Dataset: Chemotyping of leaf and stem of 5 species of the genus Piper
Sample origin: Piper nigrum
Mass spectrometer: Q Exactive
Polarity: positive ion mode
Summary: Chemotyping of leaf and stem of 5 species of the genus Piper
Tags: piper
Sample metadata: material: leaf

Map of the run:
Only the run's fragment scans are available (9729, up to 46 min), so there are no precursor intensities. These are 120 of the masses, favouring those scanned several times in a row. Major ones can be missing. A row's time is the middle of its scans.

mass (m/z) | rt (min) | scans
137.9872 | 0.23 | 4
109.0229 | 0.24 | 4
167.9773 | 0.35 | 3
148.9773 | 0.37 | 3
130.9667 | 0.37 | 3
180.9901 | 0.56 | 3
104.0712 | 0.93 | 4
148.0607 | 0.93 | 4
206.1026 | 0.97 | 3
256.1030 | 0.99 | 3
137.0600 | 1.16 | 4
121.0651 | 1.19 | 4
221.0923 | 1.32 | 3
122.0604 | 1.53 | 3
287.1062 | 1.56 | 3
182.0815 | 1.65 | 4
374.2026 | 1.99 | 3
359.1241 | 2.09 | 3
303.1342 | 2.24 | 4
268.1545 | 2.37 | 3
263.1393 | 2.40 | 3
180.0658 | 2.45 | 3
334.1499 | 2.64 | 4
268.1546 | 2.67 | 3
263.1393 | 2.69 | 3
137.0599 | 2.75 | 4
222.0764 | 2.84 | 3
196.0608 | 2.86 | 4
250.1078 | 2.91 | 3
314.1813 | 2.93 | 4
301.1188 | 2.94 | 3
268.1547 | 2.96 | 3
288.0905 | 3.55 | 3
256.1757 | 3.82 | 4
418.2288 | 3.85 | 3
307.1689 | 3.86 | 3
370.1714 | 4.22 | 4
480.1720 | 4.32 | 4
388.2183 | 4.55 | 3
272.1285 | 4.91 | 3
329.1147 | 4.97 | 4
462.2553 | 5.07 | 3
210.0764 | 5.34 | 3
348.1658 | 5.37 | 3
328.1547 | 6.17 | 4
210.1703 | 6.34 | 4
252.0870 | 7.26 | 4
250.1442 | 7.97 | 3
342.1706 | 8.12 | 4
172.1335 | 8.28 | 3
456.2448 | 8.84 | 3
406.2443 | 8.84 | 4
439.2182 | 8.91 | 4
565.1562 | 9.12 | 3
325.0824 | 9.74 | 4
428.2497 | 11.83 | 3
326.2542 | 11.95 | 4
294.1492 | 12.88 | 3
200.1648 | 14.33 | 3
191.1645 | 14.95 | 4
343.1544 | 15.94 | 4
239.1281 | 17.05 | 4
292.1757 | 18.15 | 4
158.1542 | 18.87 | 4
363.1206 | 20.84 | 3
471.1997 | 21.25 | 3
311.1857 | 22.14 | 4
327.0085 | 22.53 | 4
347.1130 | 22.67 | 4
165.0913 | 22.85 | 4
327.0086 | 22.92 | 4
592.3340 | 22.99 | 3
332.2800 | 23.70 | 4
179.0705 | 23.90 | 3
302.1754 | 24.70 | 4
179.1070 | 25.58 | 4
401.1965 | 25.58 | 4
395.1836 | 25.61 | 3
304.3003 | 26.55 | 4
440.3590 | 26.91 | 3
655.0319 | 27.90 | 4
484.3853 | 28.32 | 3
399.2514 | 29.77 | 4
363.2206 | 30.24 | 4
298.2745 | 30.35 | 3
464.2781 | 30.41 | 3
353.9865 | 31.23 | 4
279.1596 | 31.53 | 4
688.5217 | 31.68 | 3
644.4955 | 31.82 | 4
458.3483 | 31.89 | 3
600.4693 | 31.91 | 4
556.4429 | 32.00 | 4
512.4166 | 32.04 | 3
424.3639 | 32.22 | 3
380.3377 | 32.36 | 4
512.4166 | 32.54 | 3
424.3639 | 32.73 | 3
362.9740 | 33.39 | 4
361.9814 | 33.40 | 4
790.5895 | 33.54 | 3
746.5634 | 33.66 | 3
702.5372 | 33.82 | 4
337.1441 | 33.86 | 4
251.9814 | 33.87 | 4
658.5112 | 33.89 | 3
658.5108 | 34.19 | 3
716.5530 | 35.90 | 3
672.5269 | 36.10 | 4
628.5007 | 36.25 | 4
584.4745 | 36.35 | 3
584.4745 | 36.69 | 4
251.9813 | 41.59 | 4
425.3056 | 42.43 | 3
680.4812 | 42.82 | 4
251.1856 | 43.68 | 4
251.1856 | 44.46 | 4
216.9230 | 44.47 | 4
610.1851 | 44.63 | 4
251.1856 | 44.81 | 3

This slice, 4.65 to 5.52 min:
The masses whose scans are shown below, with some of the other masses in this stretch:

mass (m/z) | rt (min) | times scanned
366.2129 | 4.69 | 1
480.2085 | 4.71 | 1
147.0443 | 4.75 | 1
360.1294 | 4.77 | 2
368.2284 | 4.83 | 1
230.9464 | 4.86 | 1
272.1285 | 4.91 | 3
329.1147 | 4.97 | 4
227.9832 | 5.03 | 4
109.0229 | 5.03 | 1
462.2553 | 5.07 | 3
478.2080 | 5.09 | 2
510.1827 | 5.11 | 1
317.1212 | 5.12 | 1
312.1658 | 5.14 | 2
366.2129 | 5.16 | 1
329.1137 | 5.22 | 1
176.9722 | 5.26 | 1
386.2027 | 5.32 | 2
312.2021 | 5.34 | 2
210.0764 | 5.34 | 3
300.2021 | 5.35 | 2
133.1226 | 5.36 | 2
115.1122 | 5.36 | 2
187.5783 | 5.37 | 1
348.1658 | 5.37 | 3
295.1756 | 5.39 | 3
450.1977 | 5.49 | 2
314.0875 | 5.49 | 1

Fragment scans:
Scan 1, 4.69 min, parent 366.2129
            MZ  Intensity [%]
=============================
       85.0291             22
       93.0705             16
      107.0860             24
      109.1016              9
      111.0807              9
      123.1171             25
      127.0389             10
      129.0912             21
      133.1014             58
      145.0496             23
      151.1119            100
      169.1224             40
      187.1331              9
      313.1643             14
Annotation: Likely formula C16H28O8 ([M+NH4]+, ion C16H32NO8+). Confidence 0.92.

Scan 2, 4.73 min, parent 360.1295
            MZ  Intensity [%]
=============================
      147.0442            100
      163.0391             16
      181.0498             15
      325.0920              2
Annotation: Ion formula C15H22NO9+; adduct and structure open. Confidence 1.00. Class: Cinnamic acids and derivatives.

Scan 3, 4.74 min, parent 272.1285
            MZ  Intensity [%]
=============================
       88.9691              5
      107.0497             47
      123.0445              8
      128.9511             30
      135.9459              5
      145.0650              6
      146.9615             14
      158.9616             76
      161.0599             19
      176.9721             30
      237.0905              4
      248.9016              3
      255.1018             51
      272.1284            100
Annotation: Neutral losses: NH3 to 255.1018. Ion formula C16H18NO3+; adduct and structure open.

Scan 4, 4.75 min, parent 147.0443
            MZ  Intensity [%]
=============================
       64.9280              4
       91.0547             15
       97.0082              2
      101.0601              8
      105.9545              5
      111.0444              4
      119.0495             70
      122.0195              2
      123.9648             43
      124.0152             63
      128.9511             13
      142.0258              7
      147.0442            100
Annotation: Neutral losses: CO to 119.0495. Ion formula C9H7O2+; adduct and structure open.

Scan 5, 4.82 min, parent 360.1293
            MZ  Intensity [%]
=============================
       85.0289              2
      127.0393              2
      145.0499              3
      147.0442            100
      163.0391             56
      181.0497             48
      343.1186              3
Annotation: Ion formula C15H22NO9+; adduct and structure open. This scan alone may not settle the call. Confidence 0.92.

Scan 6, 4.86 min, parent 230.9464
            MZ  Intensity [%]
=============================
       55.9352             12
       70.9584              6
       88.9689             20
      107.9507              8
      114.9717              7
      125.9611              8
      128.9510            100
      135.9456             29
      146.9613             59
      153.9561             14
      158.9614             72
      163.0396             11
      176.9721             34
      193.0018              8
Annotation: Likely inorganic or metal-containing ion. Confidence 0.80.

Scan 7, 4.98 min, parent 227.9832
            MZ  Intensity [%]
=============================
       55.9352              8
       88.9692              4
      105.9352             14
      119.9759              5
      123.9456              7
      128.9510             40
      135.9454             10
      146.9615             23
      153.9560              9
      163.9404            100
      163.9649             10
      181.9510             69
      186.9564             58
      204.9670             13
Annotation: Likely inorganic or metal-containing ion. Confidence 0.80.

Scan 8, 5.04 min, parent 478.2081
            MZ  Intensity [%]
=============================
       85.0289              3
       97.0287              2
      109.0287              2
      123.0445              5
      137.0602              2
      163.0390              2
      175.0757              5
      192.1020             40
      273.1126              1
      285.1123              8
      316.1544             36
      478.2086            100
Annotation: Ion formula C24H32NO9+; adduct and structure open. Confidence 1.00. Class: Isoquinolines and derivatives.

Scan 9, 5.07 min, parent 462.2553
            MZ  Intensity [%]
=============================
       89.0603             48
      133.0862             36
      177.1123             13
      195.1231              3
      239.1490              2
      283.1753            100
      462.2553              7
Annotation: Likely formula C18H36O12 ([M+NH4]+, ion C18H40NO12+). Confidence 0.98.
Candidates for C18H36O12 [M+NH4]+, with the chance of each: OCCOCCOCCOCCOCCOCCOC1OC(CO)C(O)C(O)C1O (in silico) 20%; not listed 80%

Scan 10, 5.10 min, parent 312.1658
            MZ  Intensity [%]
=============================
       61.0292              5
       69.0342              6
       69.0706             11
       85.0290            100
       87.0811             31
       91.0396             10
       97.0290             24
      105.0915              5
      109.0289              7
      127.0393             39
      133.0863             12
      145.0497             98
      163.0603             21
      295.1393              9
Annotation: Likely formula C12H22O8 ([M+NH4]+, ion C12H26NO8+). Confidence 0.99.

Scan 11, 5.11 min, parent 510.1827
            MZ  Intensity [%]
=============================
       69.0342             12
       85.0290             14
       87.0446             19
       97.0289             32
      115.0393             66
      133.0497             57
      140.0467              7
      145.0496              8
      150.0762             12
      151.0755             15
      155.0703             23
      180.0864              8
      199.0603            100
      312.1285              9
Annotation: Ion formula C20H32NO14+; adduct and structure open. Confidence 1.00.

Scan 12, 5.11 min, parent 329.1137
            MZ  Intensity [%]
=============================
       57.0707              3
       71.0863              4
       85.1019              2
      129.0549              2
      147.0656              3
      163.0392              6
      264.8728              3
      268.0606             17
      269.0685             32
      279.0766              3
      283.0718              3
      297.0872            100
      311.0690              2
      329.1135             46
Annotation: Ion C17H17N2O5+; neutral C17H16N2O5, RDBE 11; structure open.

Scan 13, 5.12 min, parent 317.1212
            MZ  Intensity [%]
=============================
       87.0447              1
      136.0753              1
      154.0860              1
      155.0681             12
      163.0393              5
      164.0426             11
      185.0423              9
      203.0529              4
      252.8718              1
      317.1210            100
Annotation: Elutes with scan 10, and the two masses fit one molecule, C12H22O8, as [M+NH4]+ there and [M+Na]+ here. That would make the ion C12H22NaO8+.

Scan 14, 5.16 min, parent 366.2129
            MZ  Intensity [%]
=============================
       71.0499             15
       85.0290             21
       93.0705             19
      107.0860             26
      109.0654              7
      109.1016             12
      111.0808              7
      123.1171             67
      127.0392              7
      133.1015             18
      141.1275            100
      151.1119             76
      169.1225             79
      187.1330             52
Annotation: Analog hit: [(2S,3R,4S,5S,6R)-3,4,5-trihydroxy-6-(hydroxymethyl)oxan-2-yl] (2E,6E)-8-hydroxy-2,6-dimethylocta-2,6-dienoate | CC(=CCO)CCC=C(C)C(=O)OC1OC(CO)C(O)C(O)C1O | [M+NH4]+ | delta +2.0157 | +H2. Formula C16H28O8, [M+NH4]+. The link is tentative.

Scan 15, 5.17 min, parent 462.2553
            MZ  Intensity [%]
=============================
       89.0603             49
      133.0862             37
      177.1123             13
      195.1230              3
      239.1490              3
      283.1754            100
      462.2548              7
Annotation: Likely formula C18H36O12 ([M+NH4]+, ion C18H40NO12+). Confidence 0.98. Class: Organooxygen compounds.
Candidates for C18H36O12 [M+NH4]+, with the chance of each: OCCOCCOCCOCCOCCOCCOC1OC(CO)C(O)C(O)C1O (in silico) 20%; not listed 80%

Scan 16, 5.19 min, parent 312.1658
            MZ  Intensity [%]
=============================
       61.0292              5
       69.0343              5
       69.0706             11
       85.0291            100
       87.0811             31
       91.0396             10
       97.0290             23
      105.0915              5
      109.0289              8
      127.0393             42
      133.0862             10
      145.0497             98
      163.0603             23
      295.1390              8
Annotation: Likely formula C12H22O8 ([M+NH4]+, ion C12H26NO8+). Confidence 0.99.

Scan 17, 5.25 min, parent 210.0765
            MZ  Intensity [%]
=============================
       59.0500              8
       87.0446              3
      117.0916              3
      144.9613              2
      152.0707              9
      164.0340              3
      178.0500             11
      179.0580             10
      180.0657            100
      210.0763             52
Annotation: Ion formula C10H12NO4+; adduct and structure open. Confidence 0.99.

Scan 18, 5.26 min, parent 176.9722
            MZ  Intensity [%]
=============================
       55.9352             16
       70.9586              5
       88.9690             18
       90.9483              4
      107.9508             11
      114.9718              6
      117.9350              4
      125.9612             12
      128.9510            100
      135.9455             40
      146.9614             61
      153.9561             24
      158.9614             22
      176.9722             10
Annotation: Likely inorganic or metal-containing ion. Confidence 0.80.

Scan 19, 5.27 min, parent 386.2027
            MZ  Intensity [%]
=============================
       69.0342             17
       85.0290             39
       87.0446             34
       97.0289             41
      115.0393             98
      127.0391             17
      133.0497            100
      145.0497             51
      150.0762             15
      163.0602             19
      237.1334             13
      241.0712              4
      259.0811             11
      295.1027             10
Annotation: Likely formula C15H28O10 ([M+NH4]+, ion C15H32NO10+). Confidence 0.97.
Candidates for C15H28O10 [M+NH4]+, with the chance of each: CCCCOC1OC(COC2OCC(O)C(O)C2O)C(O)C(O)C1O (in silico) 7%; CCC(C)OC1OC(COC2OCC(O)C(O)C2O)C(O)C(O)C1O (in silico) 5%; CC(C)COC1OC(COC2OCC(O)C(O)C2O)C(O)C(O)C1O (in silico) 4%; not listed 84%

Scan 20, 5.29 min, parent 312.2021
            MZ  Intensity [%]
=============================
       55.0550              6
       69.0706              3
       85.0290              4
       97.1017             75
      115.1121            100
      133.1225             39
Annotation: Level 3: related to the [M+NH4]+ ion of 2-(hydroxymethyl)-6-(3-hydroxy-6-methylheptoxy)oxane-3,4,5-triol, CC(C)CCC(O)CCOC1OC(CO)C(O)C(O)C1O, with -CH2 (-14.0157 Da). So [M+NH4]+ of C13H26O7. Most simply one CH2 fewer (demethylated form or lower homolog), position undetermined. Treat the relationship as a lead only.

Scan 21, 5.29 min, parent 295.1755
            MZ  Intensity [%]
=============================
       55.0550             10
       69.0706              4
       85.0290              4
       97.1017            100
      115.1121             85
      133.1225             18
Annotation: Comes out with scan 20, and together they fit one molecule, C13H26O7, as [M+NH4]+ there and [M+H]+ here. So this ion is probably C13H27O7+.

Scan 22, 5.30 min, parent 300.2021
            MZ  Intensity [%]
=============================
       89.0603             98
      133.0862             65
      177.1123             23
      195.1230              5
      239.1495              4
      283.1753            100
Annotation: [M+NH4]+ of C12H26O7: Hexaethylene glycol, OCCOCCOCCOCCOCCOCCO. Confidence 0.95.
Candidates for C12H26O7 [M+NH4]+, with the chance of each: Hexaethylene glycol, OCCOCCOCCOCCOCCOCCO 95%; not listed 5%

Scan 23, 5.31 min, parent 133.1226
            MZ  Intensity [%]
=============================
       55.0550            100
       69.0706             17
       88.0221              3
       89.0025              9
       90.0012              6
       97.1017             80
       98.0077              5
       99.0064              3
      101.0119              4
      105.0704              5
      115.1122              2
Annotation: Likely formula C7H16O2 ([M+H]+, ion C7H17O2+). Confidence 1.00.

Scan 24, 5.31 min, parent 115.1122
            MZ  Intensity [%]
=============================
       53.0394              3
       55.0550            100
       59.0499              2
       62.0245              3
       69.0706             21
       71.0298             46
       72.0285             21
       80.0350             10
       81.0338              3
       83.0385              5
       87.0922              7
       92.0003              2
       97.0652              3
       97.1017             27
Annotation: Likely formula C7H14O ([M+H]+, ion C7H15O+). Confidence 0.94.
Candidates for C7H14O [M+H]+, with the chance of each: 4-Hepten-1-ol, CCC=CCCCO 9%; heptan-2-one, CCCCCC(C)=O 7%; 4-methylcyclohexan-1-ol, CC1CCC(O)CC1 3%; not listed 81%

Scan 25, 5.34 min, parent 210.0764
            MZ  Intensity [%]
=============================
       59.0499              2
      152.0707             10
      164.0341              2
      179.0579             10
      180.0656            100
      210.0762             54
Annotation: Ion formula C10H12NO4+; adduct and structure open. Confidence 0.99.

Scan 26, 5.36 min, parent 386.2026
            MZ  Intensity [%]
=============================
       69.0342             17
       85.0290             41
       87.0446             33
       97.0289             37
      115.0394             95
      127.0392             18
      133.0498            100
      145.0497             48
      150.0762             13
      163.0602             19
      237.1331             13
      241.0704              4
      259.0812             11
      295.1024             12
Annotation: Likely formula C15H28O10 ([M+NH4]+, ion C15H32NO10+). Confidence 0.97.
Candidates for C15H28O10 [M+NH4]+, with the chance of each: CCCCOC1OC(COC2OCC(O)C(O)C2O)C(O)C(O)C1O (in silico) 7%; CCC(C)OC1OC(COC2OCC(O)C(O)C2O)C(O)C(O)C1O (in silico) 5%; CC(C)COC1OC(COC2OCC(O)C(O)C2O)C(O)C(O)C1O (in silico) 4%; not listed 84%

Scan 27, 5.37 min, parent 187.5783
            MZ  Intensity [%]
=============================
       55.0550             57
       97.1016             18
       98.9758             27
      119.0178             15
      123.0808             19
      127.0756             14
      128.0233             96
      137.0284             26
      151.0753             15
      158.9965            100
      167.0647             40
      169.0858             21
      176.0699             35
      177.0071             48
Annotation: No annotation.

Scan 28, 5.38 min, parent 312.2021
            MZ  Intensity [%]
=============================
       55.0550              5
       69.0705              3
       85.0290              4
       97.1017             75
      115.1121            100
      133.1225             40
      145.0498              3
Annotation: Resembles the [M+NH4]+ spectrum of 2-(hydroxymethyl)-6-(3-hydroxy-6-methylheptoxy)oxane-3,4,5-triol (CC(C)CCC(O)CCOC1OC(CO)C(O)C(O)C1O, m/z 326.2173); the precursor differs by -CH2. Likely C13H26O7, observed as [M+NH4]+. Reads as one CH2 fewer (demethylated form or lower homolog). Treat the relationship as a lead only.

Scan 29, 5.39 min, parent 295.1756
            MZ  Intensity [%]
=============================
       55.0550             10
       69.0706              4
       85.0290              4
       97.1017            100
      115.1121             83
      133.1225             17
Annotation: Elutes with scan 20, and the two masses fit one molecule, C13H26O7, as [M+NH4]+ there and [M+H]+ here. So this ion is probably C13H27O7+.

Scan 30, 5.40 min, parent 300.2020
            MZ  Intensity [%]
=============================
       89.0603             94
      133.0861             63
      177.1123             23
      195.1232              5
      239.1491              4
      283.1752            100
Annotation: [M+NH4]+ of C12H26O7: Hexaethylene glycol, OCCOCCOCCOCCOCCOCCO. Confidence 0.95.
Candidates for C12H26O7 [M+NH4]+, with the chance of each: Hexaethylene glycol, OCCOCCOCCOCCOCCOCCO 95%; not listed 5%

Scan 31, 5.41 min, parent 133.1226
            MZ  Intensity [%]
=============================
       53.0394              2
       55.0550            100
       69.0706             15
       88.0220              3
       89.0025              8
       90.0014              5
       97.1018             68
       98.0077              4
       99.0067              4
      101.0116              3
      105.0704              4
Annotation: Likely formula C7H16O2 ([M+H]+, ion C7H17O2+). Confidence 1.00.

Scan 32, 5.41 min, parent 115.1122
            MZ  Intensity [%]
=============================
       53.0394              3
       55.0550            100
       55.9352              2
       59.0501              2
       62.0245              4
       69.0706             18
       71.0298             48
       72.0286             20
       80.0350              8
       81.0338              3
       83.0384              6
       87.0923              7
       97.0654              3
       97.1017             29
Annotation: Likely formula C7H14O ([M+H]+, ion C7H15O+). Confidence 0.94.
Candidates for C7H14O [M+H]+, with the chance of each: 4-Hepten-1-ol, CCC=CCCCO 9%; heptan-2-one, CCCCCC(C)=O 7%; 4-methylcyclohexan-1-ol, CC1CCC(O)CC1 3%; not listed 81%

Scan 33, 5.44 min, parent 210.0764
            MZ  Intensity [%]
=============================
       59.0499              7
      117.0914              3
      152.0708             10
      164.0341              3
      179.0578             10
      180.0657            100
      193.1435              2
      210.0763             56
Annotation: Ion formula C10H12NO4+; adduct and structure open. Confidence 0.99.

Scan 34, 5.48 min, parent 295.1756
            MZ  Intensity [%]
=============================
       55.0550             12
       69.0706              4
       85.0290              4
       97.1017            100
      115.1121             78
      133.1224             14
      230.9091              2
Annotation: Appears at about the same time as scan 20, and together they fit one molecule, C13H26O7, as [M+NH4]+ there and [M+H]+ here. So this ion is probably C13H27O7+.

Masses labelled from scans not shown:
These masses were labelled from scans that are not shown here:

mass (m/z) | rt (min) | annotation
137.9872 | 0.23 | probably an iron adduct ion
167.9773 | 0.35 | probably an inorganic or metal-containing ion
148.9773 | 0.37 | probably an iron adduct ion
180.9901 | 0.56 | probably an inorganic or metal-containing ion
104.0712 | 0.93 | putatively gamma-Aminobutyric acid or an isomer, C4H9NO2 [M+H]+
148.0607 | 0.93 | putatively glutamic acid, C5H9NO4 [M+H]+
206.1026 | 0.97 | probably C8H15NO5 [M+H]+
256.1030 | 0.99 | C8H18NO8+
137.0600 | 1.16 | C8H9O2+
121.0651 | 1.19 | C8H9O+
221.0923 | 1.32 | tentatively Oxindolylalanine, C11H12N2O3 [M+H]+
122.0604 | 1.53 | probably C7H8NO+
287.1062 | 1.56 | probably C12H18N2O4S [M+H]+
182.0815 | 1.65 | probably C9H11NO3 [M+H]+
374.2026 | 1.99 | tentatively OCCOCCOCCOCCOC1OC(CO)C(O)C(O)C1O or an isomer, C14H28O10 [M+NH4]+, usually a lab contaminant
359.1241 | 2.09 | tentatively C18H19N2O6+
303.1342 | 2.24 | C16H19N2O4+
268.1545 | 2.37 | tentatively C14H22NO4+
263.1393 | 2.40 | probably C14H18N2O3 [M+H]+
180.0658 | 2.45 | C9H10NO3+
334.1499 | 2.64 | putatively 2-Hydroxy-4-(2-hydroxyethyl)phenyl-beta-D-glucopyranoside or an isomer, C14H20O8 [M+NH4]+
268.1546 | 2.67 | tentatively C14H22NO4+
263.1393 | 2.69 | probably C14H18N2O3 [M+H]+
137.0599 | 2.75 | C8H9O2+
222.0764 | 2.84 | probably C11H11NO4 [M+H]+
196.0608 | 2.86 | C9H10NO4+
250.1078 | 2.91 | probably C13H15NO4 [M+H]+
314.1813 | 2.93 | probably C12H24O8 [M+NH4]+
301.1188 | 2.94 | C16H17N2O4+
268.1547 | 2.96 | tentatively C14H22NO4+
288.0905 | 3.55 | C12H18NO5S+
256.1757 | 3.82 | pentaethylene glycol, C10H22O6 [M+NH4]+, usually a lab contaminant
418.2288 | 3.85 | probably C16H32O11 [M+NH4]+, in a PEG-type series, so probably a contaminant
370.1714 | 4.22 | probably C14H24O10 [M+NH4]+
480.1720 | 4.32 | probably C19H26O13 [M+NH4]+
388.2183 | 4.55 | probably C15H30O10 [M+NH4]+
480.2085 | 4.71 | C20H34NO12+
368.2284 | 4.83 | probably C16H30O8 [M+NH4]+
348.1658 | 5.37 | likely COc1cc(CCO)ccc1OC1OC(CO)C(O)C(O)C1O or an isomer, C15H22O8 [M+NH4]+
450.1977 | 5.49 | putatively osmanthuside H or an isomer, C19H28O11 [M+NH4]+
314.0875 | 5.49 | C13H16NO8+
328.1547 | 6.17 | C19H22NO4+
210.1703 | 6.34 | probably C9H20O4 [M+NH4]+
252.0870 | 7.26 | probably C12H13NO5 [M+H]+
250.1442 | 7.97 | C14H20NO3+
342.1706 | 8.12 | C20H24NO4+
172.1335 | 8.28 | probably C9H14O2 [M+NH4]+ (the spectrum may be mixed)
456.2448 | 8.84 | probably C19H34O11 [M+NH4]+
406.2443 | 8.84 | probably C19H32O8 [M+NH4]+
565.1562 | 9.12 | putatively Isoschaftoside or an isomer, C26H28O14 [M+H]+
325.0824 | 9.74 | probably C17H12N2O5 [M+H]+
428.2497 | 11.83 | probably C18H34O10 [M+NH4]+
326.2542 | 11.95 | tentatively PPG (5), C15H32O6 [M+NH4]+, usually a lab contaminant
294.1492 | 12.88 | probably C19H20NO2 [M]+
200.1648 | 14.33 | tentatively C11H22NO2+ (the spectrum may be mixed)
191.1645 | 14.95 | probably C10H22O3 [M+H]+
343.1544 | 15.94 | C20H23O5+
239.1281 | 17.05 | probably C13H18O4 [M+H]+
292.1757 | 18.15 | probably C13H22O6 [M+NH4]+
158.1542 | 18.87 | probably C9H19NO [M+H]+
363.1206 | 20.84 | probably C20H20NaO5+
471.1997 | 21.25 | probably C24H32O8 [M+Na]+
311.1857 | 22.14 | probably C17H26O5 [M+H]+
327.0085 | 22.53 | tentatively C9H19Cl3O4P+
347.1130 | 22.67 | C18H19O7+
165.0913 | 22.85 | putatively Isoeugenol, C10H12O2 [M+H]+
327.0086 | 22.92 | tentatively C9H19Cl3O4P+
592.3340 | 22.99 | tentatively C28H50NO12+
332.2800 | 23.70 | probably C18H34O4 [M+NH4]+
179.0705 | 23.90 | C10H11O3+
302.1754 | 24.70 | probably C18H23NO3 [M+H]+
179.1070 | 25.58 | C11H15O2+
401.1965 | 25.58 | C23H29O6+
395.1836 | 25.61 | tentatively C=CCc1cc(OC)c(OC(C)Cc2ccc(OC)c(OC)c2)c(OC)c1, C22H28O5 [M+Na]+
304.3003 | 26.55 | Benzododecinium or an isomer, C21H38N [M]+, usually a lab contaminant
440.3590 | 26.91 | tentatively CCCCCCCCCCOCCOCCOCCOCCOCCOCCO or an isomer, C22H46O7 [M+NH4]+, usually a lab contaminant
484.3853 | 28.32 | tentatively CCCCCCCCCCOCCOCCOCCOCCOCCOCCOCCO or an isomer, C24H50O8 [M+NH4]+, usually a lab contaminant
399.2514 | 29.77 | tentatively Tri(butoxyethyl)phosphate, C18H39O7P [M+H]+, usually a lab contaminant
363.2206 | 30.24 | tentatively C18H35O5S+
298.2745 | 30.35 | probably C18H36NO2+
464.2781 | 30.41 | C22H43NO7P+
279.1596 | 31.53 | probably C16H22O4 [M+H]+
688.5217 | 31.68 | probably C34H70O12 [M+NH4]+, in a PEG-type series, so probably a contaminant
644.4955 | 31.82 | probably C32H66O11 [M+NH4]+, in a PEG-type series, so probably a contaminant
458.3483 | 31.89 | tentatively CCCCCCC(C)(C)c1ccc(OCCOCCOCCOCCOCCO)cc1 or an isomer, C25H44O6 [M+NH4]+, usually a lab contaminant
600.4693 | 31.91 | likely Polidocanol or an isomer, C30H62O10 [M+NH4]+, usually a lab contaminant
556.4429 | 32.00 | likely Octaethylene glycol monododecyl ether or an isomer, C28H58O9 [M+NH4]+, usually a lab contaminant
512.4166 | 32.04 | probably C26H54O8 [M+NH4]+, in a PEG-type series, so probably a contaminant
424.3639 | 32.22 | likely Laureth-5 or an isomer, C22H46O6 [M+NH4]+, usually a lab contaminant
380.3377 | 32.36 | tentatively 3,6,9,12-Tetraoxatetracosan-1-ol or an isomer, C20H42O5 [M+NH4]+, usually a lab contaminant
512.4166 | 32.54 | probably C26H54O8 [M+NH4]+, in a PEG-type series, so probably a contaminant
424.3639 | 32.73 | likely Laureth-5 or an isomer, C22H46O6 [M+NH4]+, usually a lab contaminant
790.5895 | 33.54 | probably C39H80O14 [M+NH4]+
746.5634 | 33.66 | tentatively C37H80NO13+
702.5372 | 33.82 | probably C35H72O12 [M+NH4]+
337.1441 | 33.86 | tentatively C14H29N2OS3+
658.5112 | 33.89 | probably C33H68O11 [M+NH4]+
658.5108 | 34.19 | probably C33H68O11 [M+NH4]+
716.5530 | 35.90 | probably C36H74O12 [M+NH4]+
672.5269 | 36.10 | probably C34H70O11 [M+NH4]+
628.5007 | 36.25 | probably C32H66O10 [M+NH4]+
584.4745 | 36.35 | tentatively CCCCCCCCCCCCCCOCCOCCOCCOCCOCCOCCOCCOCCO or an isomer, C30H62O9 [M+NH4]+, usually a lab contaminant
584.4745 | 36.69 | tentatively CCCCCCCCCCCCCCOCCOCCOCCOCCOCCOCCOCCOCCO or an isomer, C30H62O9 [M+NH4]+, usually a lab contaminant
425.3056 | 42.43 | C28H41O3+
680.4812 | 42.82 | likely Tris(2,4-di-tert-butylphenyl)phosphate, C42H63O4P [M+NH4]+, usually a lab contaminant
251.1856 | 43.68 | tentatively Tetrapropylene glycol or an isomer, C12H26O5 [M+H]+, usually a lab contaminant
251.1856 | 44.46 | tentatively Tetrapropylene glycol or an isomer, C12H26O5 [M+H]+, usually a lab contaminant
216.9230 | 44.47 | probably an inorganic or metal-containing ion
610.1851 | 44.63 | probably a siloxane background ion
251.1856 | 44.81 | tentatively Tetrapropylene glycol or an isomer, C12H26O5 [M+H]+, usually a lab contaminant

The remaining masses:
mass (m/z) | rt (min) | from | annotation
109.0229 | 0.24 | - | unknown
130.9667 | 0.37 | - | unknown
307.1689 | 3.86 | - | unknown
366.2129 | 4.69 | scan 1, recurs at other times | probably C16H28O8 [M+NH4]+ (perhaps background, or a peak's tail)
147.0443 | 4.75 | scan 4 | probably C9H7O2+
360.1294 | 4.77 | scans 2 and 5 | C15H22NO9+
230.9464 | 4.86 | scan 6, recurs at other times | probably an inorganic or metal-containing ion (perhaps background, or a peak's tail)
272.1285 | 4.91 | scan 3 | probably C16H18NO3+
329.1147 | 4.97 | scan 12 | C17H17N2O5+
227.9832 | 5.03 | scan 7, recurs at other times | probably an inorganic or metal-containing ion (perhaps background, or a peak's tail)
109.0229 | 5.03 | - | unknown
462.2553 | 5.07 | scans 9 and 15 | probably C18H36O12 [M+NH4]+, in a PEG-type series, so probably a contaminant
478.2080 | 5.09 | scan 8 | C24H32NO9+
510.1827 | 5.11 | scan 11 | C20H32NO14+
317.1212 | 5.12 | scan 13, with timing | probably [M+Na]+ of the molecule that gives 312.1658 (C12H22O8)
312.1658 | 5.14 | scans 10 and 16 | probably C12H22O8 [M+NH4]+
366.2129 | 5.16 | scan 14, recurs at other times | probably C16H28O8 [M+NH4]+ (perhaps background, or a peak's tail)
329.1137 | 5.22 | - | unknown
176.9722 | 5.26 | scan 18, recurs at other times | probably an inorganic or metal-containing ion (perhaps background, or a peak's tail)
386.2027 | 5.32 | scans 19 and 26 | probably C15H28O10 [M+NH4]+
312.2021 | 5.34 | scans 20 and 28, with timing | probably [M+NH4]+ of the molecule that gives 295.1756 (C13H26O7)
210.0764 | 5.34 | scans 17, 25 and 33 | C10H12NO4+
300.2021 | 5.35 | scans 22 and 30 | Hexaethylene glycol, C12H26O7 [M+NH4]+, usually a lab contaminant
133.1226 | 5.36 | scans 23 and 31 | probably C7H16O2 [M+H]+
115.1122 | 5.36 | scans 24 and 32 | probably C7H14O [M+H]+
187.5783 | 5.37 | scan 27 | unknown
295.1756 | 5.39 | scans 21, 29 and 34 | probably C13H26O7 [M+H]+
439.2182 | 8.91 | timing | probably [M+H]+ of the molecule that gives 456.2448 (C19H34O11)
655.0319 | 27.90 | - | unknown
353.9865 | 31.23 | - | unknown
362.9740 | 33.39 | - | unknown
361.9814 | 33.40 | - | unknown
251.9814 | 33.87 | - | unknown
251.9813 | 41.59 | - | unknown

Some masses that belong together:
- At 5.14 min, 2 masses probably come from one molecule, C12H22O8: 312.1658 [M+NH4]+ and 317.1212 [M+Na]+.
- At 5.39 min, 2 masses probably come from one molecule, C13H26O7: 295.1756 [M+H]+ and 312.2021 [M+NH4]+.
- At 8.84 min, 2 masses probably come from one molecule, C19H34O11: 456.2448 [M+NH4]+ and 439.2182 [M+H]+.